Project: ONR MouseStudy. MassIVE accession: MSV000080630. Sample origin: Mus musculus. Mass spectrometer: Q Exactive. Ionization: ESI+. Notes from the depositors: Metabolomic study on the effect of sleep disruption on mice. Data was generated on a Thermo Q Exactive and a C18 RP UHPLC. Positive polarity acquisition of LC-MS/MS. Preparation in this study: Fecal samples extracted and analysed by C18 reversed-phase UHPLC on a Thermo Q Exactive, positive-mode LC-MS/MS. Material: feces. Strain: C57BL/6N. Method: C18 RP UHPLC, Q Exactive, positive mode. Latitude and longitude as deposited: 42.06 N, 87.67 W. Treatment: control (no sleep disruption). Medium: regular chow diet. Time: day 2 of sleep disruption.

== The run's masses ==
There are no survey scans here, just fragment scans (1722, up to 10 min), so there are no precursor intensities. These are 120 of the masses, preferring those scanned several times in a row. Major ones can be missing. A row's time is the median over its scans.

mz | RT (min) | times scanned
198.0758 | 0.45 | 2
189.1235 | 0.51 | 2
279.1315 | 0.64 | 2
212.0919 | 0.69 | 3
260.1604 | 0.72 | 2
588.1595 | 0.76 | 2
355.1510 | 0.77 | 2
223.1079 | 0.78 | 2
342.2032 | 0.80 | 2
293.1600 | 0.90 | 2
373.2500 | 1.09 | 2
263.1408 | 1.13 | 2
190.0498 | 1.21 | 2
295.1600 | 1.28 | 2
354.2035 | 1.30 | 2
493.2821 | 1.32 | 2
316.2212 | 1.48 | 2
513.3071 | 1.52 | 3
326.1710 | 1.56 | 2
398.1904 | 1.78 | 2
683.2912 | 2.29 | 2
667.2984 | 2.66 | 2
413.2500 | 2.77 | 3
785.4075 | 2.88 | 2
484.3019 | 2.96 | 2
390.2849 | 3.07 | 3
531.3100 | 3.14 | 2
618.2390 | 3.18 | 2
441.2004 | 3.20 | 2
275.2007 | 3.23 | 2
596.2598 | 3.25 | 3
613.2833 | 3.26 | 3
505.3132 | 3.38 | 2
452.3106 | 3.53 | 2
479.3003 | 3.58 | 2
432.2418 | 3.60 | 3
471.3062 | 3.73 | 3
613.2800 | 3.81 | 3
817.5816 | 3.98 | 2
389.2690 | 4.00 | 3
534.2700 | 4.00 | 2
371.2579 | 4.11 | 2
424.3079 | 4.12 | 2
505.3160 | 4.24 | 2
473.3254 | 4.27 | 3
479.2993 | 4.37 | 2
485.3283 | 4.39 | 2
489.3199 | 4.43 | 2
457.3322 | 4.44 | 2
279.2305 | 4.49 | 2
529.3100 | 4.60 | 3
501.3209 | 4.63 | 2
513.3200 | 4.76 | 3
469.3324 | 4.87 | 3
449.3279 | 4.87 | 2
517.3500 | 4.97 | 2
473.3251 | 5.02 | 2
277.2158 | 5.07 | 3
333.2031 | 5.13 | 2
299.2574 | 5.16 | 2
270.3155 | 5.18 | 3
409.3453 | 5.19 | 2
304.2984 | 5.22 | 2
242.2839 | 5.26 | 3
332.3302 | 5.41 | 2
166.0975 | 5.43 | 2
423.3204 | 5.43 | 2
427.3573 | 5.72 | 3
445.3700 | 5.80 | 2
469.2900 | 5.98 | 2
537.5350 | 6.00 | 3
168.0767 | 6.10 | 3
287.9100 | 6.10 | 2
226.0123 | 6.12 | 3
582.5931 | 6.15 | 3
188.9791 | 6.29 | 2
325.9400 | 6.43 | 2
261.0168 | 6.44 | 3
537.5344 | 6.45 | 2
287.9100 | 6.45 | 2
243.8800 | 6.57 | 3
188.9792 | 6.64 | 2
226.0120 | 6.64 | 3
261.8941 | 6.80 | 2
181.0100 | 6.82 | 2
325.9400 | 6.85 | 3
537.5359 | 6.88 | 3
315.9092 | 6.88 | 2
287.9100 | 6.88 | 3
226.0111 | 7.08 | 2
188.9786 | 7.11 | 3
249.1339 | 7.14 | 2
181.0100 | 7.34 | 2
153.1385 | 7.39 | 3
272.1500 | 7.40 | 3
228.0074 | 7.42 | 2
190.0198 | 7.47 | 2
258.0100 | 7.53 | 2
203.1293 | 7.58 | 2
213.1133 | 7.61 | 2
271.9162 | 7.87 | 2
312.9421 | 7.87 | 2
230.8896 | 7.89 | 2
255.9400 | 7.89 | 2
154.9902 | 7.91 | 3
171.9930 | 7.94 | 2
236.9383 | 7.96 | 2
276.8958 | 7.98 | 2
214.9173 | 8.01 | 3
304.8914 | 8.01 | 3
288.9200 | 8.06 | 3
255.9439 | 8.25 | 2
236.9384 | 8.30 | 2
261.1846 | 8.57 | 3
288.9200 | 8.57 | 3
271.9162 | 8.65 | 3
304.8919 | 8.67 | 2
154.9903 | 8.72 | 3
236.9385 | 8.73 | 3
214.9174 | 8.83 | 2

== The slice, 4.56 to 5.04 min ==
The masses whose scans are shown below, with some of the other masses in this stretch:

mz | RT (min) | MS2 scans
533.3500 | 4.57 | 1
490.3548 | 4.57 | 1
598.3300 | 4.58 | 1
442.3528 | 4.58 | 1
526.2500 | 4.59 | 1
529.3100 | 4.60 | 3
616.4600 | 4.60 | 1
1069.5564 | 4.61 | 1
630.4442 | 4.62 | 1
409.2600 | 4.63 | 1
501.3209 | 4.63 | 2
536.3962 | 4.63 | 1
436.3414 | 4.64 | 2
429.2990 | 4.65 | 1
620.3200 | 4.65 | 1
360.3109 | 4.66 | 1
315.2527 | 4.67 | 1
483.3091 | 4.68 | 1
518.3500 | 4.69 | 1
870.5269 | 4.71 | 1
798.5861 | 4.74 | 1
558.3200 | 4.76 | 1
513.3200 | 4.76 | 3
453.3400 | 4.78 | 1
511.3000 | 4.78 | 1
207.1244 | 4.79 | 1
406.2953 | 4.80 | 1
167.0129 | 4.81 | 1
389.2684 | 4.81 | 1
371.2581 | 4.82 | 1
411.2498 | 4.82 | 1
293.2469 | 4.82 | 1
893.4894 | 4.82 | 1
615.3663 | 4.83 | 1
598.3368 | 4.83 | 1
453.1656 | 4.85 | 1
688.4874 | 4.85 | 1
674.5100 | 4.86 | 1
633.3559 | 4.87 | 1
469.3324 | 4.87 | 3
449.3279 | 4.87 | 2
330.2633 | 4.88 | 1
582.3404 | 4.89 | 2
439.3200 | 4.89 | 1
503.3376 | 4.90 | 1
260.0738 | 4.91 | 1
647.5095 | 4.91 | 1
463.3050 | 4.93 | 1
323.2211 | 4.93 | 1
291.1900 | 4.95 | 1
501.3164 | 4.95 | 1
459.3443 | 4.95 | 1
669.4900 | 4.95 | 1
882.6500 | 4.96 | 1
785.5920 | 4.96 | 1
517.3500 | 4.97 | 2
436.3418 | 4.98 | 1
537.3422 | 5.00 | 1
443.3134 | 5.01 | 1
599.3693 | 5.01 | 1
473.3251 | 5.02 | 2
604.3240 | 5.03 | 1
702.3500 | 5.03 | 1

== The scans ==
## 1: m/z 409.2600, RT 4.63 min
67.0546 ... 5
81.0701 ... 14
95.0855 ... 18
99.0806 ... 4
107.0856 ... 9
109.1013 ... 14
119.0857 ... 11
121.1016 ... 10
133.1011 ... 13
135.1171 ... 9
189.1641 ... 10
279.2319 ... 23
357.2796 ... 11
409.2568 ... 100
Small ions: 135.1171 C10H15+, 133.1011 C10H13+, 121.1016 C9H13+, 119.0857 C9H11+, 109.1013 C8H13+, 107.0856 C8H11+, 95.0855 C7H11+, 81.0701 C6H9+, 67.0546 C5H7+.

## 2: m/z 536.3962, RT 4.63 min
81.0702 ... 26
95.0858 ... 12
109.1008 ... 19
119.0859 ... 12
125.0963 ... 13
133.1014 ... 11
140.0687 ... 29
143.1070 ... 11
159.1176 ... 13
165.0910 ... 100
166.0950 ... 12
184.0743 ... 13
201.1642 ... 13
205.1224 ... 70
Likely formula C31H50O6 ([M+NH4]+, ion C31H54NO6+). A better scan would help confirm this. Estimated probability 0.75.
Peak formulas, by exact mass:
- 81.0702: C6H9+
- 95.0858: C7H11+
- 109.1008: C8H13+
- 119.0859: C9H11+
- 125.0963: C8H13O+
- 133.1014: C10H13+
- 143.1070: C8H15O2+
- 159.1176: C12H15+
- 165.0910: C10H13O2+
- 201.1642: C15H21+
- 205.1224: C13H17O2+

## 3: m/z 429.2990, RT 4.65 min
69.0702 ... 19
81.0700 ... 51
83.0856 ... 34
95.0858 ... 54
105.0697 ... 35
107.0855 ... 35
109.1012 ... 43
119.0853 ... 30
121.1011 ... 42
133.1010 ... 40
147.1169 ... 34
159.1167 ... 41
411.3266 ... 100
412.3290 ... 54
Small ions: 159.1167 C12H15+, 147.1169 C11H15+, 133.1010 C10H13+, 121.1011 C9H13+, 119.0853 C9H11+, 109.1012 C8H13+, 107.0855 C8H11+, 105.0697 C8H9+, 95.0858 C7H11+, 83.0856 C6H11+, 81.0700 C6H9+, 69.0702 C5H9+.

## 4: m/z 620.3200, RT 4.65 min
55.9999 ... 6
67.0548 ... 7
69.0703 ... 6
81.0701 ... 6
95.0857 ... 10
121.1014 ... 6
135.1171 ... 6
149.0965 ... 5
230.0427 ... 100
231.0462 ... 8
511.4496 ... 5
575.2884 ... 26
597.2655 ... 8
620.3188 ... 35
Small ions: 135.1171 C10H15+, 121.1014 C9H13+, 95.0857 C7H11+, 81.0701 C6H9+, 69.0703 C5H9+, 67.0548 C5H7+.

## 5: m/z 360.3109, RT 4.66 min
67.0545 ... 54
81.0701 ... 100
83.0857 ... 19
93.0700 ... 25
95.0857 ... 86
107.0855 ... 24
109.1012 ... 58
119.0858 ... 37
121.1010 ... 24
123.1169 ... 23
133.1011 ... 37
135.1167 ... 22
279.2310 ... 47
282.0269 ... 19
Likely formula C20H38O4 ([M+NH4]+, ion C20H42NO4+). Estimated probability 0.77.
Peak formulas, by exact mass:
- 67.0545: C5H7+
- 81.0701: C6H9+
- 83.0857: C6H11+
- 93.0700: C7H9+
- 95.0857: C7H11+
- 107.0855: C8H11+
- 109.1012: C8H13+
- 119.0858: C9H11+
- 121.1010: C9H13+
- 123.1169: C9H15+
- 133.1011: C10H13+
- 135.1167: C10H15+
- 279.2310: C18H31O2+

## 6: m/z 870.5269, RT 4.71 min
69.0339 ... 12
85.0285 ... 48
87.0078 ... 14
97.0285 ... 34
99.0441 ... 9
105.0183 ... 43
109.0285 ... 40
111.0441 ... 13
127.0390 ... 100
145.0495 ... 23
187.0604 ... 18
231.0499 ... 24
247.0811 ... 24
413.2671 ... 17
Tentative composition C45H76NO15+. A better scan would help confirm this. Estimated probability 0.74.
Peak formulas, by exact mass:
- 69.0339: C4H5O+
- 85.0285: C4H5O2+
- 87.0078: C3H3O3+
- 97.0285: C5H5O2+
- 99.0441: C5H7O2+
- 105.0183: C3H5O4+
- 109.0285: C6H5O2+
- 111.0441: C6H7O2+
- 127.0390: C6H7O3+
- 145.0495: C6H9O4+
- 187.0604: C8H11O5+
- 231.0499: C9H11O7+
- 247.0811: C10H15O7+
- 413.2671: C26H37O4+

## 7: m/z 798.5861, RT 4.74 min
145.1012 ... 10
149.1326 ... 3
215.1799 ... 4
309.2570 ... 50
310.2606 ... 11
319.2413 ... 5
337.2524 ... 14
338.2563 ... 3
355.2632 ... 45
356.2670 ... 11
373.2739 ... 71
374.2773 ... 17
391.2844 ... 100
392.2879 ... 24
Likely 12-Ketolithocholic acid, CC(CCC(=O)O)C1CCC2C3CCC4CC(O)CCC4(C)C3CC(=O)C12C or a close isomer (C24H38O4, [2M+NH4]+). Estimated probability 0.76. Class: Steroids and steroid derivatives. Another ion of the same compound would help confirm this.
Peak formulas, by exact mass:
- 145.1012: C11H13+
- 309.2570: C23H33+
- 319.2413: C24H31+
- 337.2524: C24H33O+
- 355.2632: C24H35O2+
- 373.2739: C24H37O3+
- 391.2844: C24H39O4+

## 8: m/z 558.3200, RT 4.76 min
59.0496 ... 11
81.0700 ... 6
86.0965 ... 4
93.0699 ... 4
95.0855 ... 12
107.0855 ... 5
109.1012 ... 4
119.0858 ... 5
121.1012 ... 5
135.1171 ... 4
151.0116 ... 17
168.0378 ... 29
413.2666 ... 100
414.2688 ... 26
Small ions: 95.0855 C7H11+, 81.0700 C6H9+, 59.0496 C3H7O+.

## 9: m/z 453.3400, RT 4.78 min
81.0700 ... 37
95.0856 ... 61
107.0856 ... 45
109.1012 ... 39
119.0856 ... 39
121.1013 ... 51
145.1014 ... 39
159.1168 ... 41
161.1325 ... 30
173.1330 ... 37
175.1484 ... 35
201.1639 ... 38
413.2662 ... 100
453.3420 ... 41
The ion is C30H45O3+. Estimated probability 1.00.
Peak formulas, by exact mass:
- 81.0700: C6H9+
- 95.0856: C7H11+
- 107.0856: C8H11+
- 109.1012: C8H13+
- 119.0856: C9H11+
- 121.1013: C9H13+
- 145.1014: C11H13+
- 159.1168: C12H15+
- 161.1325: C12H17+
- 173.1330: C13H17+
- 175.1484: C13H19+
- 201.1639: C15H21+

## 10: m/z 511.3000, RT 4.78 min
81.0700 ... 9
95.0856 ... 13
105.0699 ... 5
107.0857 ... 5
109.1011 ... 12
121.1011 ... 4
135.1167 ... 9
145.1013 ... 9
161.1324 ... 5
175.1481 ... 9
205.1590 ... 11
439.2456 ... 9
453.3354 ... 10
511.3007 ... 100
Small ions: 161.1324 C12H17+, 145.1013 C11H13+, 135.1167 C10H15+, 121.1011 C9H13+, 109.1011 C8H13+, 107.0857 C8H11+, 105.0699 C8H9+, 95.0856 C7H11+, 81.0700 C6H9+. Ranked ion formulas (unconfirmed): C26H43N2O8+, score 0.18; C24H48O9P+, score 0.10.

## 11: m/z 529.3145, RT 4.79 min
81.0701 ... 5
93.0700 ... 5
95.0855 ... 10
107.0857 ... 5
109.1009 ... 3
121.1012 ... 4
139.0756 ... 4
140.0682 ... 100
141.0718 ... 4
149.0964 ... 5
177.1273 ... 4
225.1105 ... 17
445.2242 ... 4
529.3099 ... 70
Small ions: 107.0857 C8H11+, 95.0855 C7H11+, 81.0701 C6H9+.

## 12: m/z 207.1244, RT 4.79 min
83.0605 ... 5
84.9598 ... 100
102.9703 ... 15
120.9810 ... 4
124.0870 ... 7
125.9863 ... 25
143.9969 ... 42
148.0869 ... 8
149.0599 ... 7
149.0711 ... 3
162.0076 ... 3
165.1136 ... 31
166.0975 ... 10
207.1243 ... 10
Tentative composition C10H15N4O+. The call may need more than this one scan. Some main peaks are unassigned, so the spectrum may be mixed.

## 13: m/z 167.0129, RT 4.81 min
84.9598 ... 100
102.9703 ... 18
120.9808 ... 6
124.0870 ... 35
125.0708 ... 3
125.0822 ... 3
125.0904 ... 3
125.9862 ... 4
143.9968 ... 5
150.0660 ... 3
Likely calcium adduct ion: CaC5H7N2O2+. Estimated probability 0.89.

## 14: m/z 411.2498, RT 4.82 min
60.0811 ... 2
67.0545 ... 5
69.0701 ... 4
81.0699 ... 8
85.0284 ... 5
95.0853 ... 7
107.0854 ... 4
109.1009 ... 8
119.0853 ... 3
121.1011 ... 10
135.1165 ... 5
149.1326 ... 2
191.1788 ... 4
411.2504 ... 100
Likely formula C24H36O4 ([M+Na]+, ion C24H36NaO4+). Estimated probability 0.82. Class: Steroids and steroid derivatives. Another ion of the same compound would help confirm this.
Peak formulas, by exact mass:
- 67.0545: C5H7+
- 69.0701: C5H9+
- 81.0699: C6H9+
- 85.0284: C4H5O2+
- 95.0853: C7H11+
- 107.0854: C8H11+
- 109.1009: C8H13+
- 119.0853: C9H11+
- 121.1011: C9H13+
- 135.1165: C10H15+
- 149.1326: C11H17+
- 191.1788: C14H23+
- 411.2504: C24H36NaO4+ precursor

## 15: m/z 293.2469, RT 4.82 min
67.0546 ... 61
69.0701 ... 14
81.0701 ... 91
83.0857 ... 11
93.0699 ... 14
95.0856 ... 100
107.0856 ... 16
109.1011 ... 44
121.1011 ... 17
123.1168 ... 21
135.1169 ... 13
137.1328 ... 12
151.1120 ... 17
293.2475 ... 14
A weak lead: FA 18:3 methyl ester, C19H32O2, [M+H]+. Estimated probability 0.58.
Peak formulas, by exact mass:
- 67.0546: C5H7+
- 69.0701: C5H9+
- 81.0701: C6H9+
- 83.0857: C6H11+
- 93.0699: C7H9+
- 95.0856: C7H11+
- 107.0856: C8H11+
- 109.1011: C8H13+
- 121.1011: C9H13+
- 123.1168: C9H15+
- 135.1169: C10H15+
- 137.1328: C10H17+
- 151.1120: C10H15O+
- 293.2475: C19H33O2+ precursor

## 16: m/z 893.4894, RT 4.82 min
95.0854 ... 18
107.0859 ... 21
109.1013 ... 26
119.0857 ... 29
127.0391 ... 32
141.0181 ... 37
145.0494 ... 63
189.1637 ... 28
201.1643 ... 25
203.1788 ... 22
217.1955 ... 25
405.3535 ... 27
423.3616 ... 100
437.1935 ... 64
Tentative composition C47H73O16+. Estimated probability 0.72.
Peak formulas, by exact mass:
- 95.0854: C7H11+
- 107.0859: C8H11+
- 109.1013: C8H13+
- 119.0857: C9H11+
- 127.0391: C6H7O3+
- 141.0181: C6H5O4+
- 145.0494: C6H9O4+
- 189.1637: C14H21+
- 201.1643: C15H21+
- 203.1788: C15H23+
- 217.1955: C16H25+
- 405.3535: C30H45+
- 423.3616: C30H47O+

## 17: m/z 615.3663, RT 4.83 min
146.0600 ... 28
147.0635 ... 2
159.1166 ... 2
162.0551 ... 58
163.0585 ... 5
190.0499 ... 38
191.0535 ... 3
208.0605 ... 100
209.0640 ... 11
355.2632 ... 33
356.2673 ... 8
Tentative composition C34H51N2O8+. Estimated probability 0.65. Class: Steroids and steroid derivatives.
Peak formulas, by exact mass:
- 146.0600: C9H8NO+
- 162.0551: C9H8NO2+
- 190.0499: C10H8NO3+
- 208.0605: C10H10NO4+
- 355.2632: C24H35O2+

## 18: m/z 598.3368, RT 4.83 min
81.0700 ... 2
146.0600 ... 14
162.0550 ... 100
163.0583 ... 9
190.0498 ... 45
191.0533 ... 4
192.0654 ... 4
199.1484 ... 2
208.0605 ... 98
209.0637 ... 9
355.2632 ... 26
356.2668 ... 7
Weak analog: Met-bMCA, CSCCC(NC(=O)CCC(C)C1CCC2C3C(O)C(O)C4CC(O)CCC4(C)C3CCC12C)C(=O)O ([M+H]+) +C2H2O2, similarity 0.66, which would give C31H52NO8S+.

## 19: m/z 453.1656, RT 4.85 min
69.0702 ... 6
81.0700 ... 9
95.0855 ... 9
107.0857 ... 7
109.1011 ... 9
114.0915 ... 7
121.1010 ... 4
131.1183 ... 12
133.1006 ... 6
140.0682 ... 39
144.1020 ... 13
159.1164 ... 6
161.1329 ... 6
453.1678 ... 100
Small ions: 161.1329 C12H17+, 159.1164 C12H15+, 121.1010 C9H13+, 109.1011 C8H13+, 107.0857 C8H11+, 95.0855 C7H11+, 81.0700 C6H9+, 69.0702 C5H9+.

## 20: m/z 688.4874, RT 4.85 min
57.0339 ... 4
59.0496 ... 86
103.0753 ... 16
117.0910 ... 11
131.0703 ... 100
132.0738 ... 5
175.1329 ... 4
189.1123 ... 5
Likely formula C33H66O13 ([M+NH4]+, ion C33H70NO13+). Estimated probability 0.96. Class: Organooxygen compounds.
Peak formulas, by exact mass:
- 59.0496: C3H7O+
- 103.0753: C5H11O2+
- 117.0910: C6H13O2+
- 131.0703: C6H11O3+
- 175.1329: C9H19O3+
- 189.1123: C9H17O4+
Structure candidates for C33H66O13 [M+NH4]+, most likely first:
- CC(O)COC(C)COC(C)COC(C)COC(C)COC(C)COC(C)COC(C)COC(C)COC(C)COC(C)C(=O)O (in silico), p=10%
- CC(O)COC(C)COC(C)COC(C)COC(C)COC(C)COC(C)COC(C)COC(C)COC(C)COCCC(=O)O, p=8%
- something else, p=82%

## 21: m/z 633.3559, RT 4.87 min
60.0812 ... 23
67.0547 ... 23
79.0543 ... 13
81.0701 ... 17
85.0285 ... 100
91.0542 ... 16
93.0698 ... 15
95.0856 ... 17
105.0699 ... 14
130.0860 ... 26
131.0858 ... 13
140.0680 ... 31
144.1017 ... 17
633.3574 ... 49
Small ions: 131.0858 C10H11+, 105.0699 C8H9+, 95.0856 C7H11+, 93.0698 C7H9+, 91.0542 C7H7+, 85.0285 C4H5O2+, 81.0701 C6H9+, 79.0543 C6H7+, 67.0547 C5H7+, 60.0812 C3H10N+. Commonly read as 91.0542 (benzyl or tropylium), 85.0285 (the acylcarnitine marker), though other structures fit.

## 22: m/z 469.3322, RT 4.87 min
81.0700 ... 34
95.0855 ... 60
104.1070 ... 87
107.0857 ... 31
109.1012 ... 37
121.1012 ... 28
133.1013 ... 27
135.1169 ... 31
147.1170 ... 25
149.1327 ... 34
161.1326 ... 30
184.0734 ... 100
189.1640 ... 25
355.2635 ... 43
Small ions: 161.1326 C12H17+, 149.1327 C11H17+, 147.1170 C11H15+, 135.1169 C10H15+, 133.1013 C10H13+, 121.1012 C9H13+, 109.1012 C8H13+, 107.0857 C8H11+, 104.1070 C5H14NO+, 95.0855 C7H11+, 81.0700 C6H9+. Commonly read as 104.1070 (choline), though other structures fit.

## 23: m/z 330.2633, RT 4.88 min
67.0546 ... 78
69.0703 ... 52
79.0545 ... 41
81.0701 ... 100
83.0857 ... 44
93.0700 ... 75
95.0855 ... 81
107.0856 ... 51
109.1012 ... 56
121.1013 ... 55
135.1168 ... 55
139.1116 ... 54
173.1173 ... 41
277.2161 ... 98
Likely formula C18H32O4 ([M+NH4]+, ion C18H36NO4+). Estimated probability 0.98.
Peak formulas, by exact mass:
- 67.0546: C5H7+
- 69.0703: C5H9+
- 79.0545: C6H7+
- 81.0701: C6H9+
- 83.0857: C6H11+
- 93.0700: C7H9+
- 95.0855: C7H11+
- 107.0856: C8H11+
- 109.1012: C8H13+
- 121.1013: C9H13+
- 135.1168: C10H15+
- 139.1116: C9H15O+
- 173.1173: C9H17O3+
- 277.2161: C18H29O2+ (2 H2O + NH3 lost)

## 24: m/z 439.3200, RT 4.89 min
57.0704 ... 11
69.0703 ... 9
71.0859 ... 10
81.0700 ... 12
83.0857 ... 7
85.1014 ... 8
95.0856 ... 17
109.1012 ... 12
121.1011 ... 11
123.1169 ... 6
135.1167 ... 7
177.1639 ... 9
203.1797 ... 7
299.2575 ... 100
Tentative composition C29H43O3+. Estimated probability 0.59.
Peak formulas, by exact mass:
- 57.0704: C4H9+
- 69.0703: C5H9+
- 71.0859: C5H11+
- 81.0700: C6H9+
- 83.0857: C6H11+
- 85.1014: C6H13+
- 95.0856: C7H11+
- 109.1012: C8H13+
- 121.1011: C9H13+
- 123.1169: C9H15+
- 135.1167: C10H15+
- 177.1639: C13H21+
- 203.1797: C15H23+
- 299.2575: C18H35O3+

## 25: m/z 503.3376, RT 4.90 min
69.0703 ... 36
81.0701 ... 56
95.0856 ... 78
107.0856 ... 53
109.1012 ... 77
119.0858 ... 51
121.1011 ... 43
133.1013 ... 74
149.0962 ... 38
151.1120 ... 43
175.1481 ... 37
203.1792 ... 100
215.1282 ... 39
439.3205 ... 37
Likely formula C30H46O6 ([M+H]+, ion C30H47O6+). Estimated probability 0.90.
Peak formulas, by exact mass:
- 69.0703: C5H9+
- 81.0701: C6H9+
- 95.0856: C7H11+
- 107.0856: C8H11+
- 109.1012: C8H13+
- 119.0858: C9H11+
- 121.1011: C9H13+
- 133.1013: C10H13+
- 149.0962: C10H13O+
- 151.1120: C10H15O+
- 175.1481: C13H19+
- 203.1792: C15H23+
- 215.1282: C11H19O4+
- 439.3205: C29H43O3+ (CH2O2 + H2O lost)
Structure candidates for C30H46O6 [M+H]+, most likely first:
- Medicagenic acid, CC1(C)CCC2(C(=O)O)CCC3(C)C(=CCC4C5(C)CC(O)C(O)C(C)(C(=O)O)C5CCC43C)C2C1, p=14%
- something else, p=86%

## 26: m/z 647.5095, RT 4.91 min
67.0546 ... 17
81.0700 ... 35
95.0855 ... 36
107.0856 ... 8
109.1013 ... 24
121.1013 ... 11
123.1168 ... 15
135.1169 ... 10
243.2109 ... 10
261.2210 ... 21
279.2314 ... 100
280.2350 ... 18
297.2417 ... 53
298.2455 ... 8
Ranked ion formulas (unconfirmed): C36H71O9+, score 0.54; C37H67N4O5+, score 0.08. The first would be C36H70O9 as [M+H]+. Assuming C36H71O9+: assigned ions: 297.2417 C18H33O3+, 279.2314 C18H31O2+, 261.2210 C18H29O+, 243.2109 C18H27+, 135.1169 C10H15+, 123.1168 C9H15+, 121.1013 C9H13+, 109.1013 C8H13+, 107.0856 C8H11+, 95.0855 C7H11+, 81.0700 C6H9+, 67.0546 C5H7+.

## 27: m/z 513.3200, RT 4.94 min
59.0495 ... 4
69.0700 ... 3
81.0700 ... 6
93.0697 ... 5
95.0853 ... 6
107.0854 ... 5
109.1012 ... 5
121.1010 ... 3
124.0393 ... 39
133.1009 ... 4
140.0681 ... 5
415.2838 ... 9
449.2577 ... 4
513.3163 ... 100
Small ions: 133.1009 C10H13+, 121.1010 C9H13+, 109.1012 C8H13+, 107.0854 C8H11+, 95.0853 C7H11+, 93.0697 C7H9+, 81.0700 C6H9+, 69.0700 C5H9+, 59.0495 C3H7O+.

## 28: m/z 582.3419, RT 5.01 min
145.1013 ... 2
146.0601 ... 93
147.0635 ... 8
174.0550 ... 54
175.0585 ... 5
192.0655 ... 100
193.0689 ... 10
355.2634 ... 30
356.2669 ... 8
Likely formula C34H47NO7 ([M+H]+, ion C34H48NO7+). Estimated probability 0.91. Class: Steroids and steroid derivatives. A better scan would help confirm this.
Peak formulas, by exact mass:
- 146.0601: C9H8NO+
- 174.0550: C10H8NO2+
- 192.0655: C10H10NO3+
- 355.2634: C24H35O2+
Structure candidates for C34H47NO7 [M+H]+, most likely first:
- CC(CCC(=O)O)C1CCC2C3C(O)CC4CC(OC(=O)CC5C(=O)Nc6ccccc65)CCC4(C)C3CC(O)C12C (in silico), p=15%
- something else, p=85%

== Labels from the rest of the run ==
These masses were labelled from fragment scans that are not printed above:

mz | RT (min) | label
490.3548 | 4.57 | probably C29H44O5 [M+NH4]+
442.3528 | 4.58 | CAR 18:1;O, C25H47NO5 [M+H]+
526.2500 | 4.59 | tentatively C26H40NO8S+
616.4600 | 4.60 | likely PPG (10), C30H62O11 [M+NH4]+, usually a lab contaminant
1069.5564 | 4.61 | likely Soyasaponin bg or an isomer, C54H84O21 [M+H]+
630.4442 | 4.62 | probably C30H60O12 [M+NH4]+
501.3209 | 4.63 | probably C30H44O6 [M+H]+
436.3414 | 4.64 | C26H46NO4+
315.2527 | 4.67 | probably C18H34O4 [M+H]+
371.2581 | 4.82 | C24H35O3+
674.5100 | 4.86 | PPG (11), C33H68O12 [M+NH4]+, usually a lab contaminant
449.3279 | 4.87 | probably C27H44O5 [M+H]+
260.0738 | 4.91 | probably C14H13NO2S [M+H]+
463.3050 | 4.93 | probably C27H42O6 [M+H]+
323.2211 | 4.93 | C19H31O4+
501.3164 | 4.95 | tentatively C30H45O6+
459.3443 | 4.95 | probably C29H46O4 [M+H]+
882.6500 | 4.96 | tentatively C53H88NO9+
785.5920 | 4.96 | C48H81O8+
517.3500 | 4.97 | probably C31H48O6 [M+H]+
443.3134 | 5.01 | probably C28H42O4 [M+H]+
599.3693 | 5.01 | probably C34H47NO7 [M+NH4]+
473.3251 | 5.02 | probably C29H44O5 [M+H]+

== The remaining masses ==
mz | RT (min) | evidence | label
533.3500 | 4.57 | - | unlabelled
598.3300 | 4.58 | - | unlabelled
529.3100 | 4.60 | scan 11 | unlabelled
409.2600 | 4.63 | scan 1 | unlabelled
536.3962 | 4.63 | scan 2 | probably C31H50O6 [M+NH4]+
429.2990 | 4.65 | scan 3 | unlabelled
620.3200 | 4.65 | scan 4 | unlabelled
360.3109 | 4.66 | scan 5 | probably C20H38O4 [M+NH4]+
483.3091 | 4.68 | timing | probably [M+H-H2O]+ of the molecule that gives 501.3209 (C30H44O6)
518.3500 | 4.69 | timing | probably [M+NH4]+ of the molecule that gives 501.3209 (C30H44O6)
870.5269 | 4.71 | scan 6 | tentatively C45H76NO15+
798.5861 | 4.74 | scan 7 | likely 12-Ketolithocholic acid or an isomer, C24H38O4 [2M+NH4]+
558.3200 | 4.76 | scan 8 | unlabelled
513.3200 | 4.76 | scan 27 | unlabelled
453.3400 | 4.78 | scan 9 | C30H45O3+
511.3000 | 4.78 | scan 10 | unlabelled
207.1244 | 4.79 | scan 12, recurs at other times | tentatively C10H15N4O+ (the spectrum may be mixed) (perhaps background, or a peak's tail)
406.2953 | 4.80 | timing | probably [M+NH4]+ of the molecule that gives 411.2498 (C24H36O4)
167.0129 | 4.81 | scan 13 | probably a calcium adduct ion
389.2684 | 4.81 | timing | probably [M+H]+ of the molecule that gives 411.2498 (C24H36O4)
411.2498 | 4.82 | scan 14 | probably C24H36O4 [M+Na]+
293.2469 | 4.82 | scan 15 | tentatively FA 18:3 methyl ester, C19H32O2 [M+H]+
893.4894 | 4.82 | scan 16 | tentatively C47H73O16+
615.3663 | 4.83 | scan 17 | tentatively C34H51N2O8+
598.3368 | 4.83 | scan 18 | unlabelled
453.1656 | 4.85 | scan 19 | unlabelled
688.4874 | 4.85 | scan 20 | probably C33H66O13 [M+NH4]+
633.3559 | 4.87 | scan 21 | unlabelled
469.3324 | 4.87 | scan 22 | unlabelled
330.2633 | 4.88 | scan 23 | probably C18H32O4 [M+NH4]+
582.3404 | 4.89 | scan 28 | probably C34H47NO7 [M+H]+
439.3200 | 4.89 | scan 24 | tentatively C29H43O3+
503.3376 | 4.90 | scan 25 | probably C30H46O6 [M+H]+
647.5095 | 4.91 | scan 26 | unlabelled
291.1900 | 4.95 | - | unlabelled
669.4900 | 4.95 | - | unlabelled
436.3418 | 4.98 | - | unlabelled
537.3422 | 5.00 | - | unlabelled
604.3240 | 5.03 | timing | probably [M+Na]+ of the molecule that gives 599.3693 (C34H47NO7)
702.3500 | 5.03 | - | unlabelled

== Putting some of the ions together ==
- At 4.63 min, 3 masses probably come from one molecule, C30H44O6: 501.3209 [M+H]+, 518.3500 [M+NH4]+ and 483.3091 [M+H-H2O]+.
- At 4.82 min, 3 masses probably come from one molecule, C24H36O4: 411.2498 [M+Na]+, 389.2684 [M+H]+ and 406.2953 [M+NH4]+.
- At 5.01 min, 2 masses probably come from one molecule, C34H47NO7: 599.3693 [M+NH4]+ and 604.3240 [M+Na]+.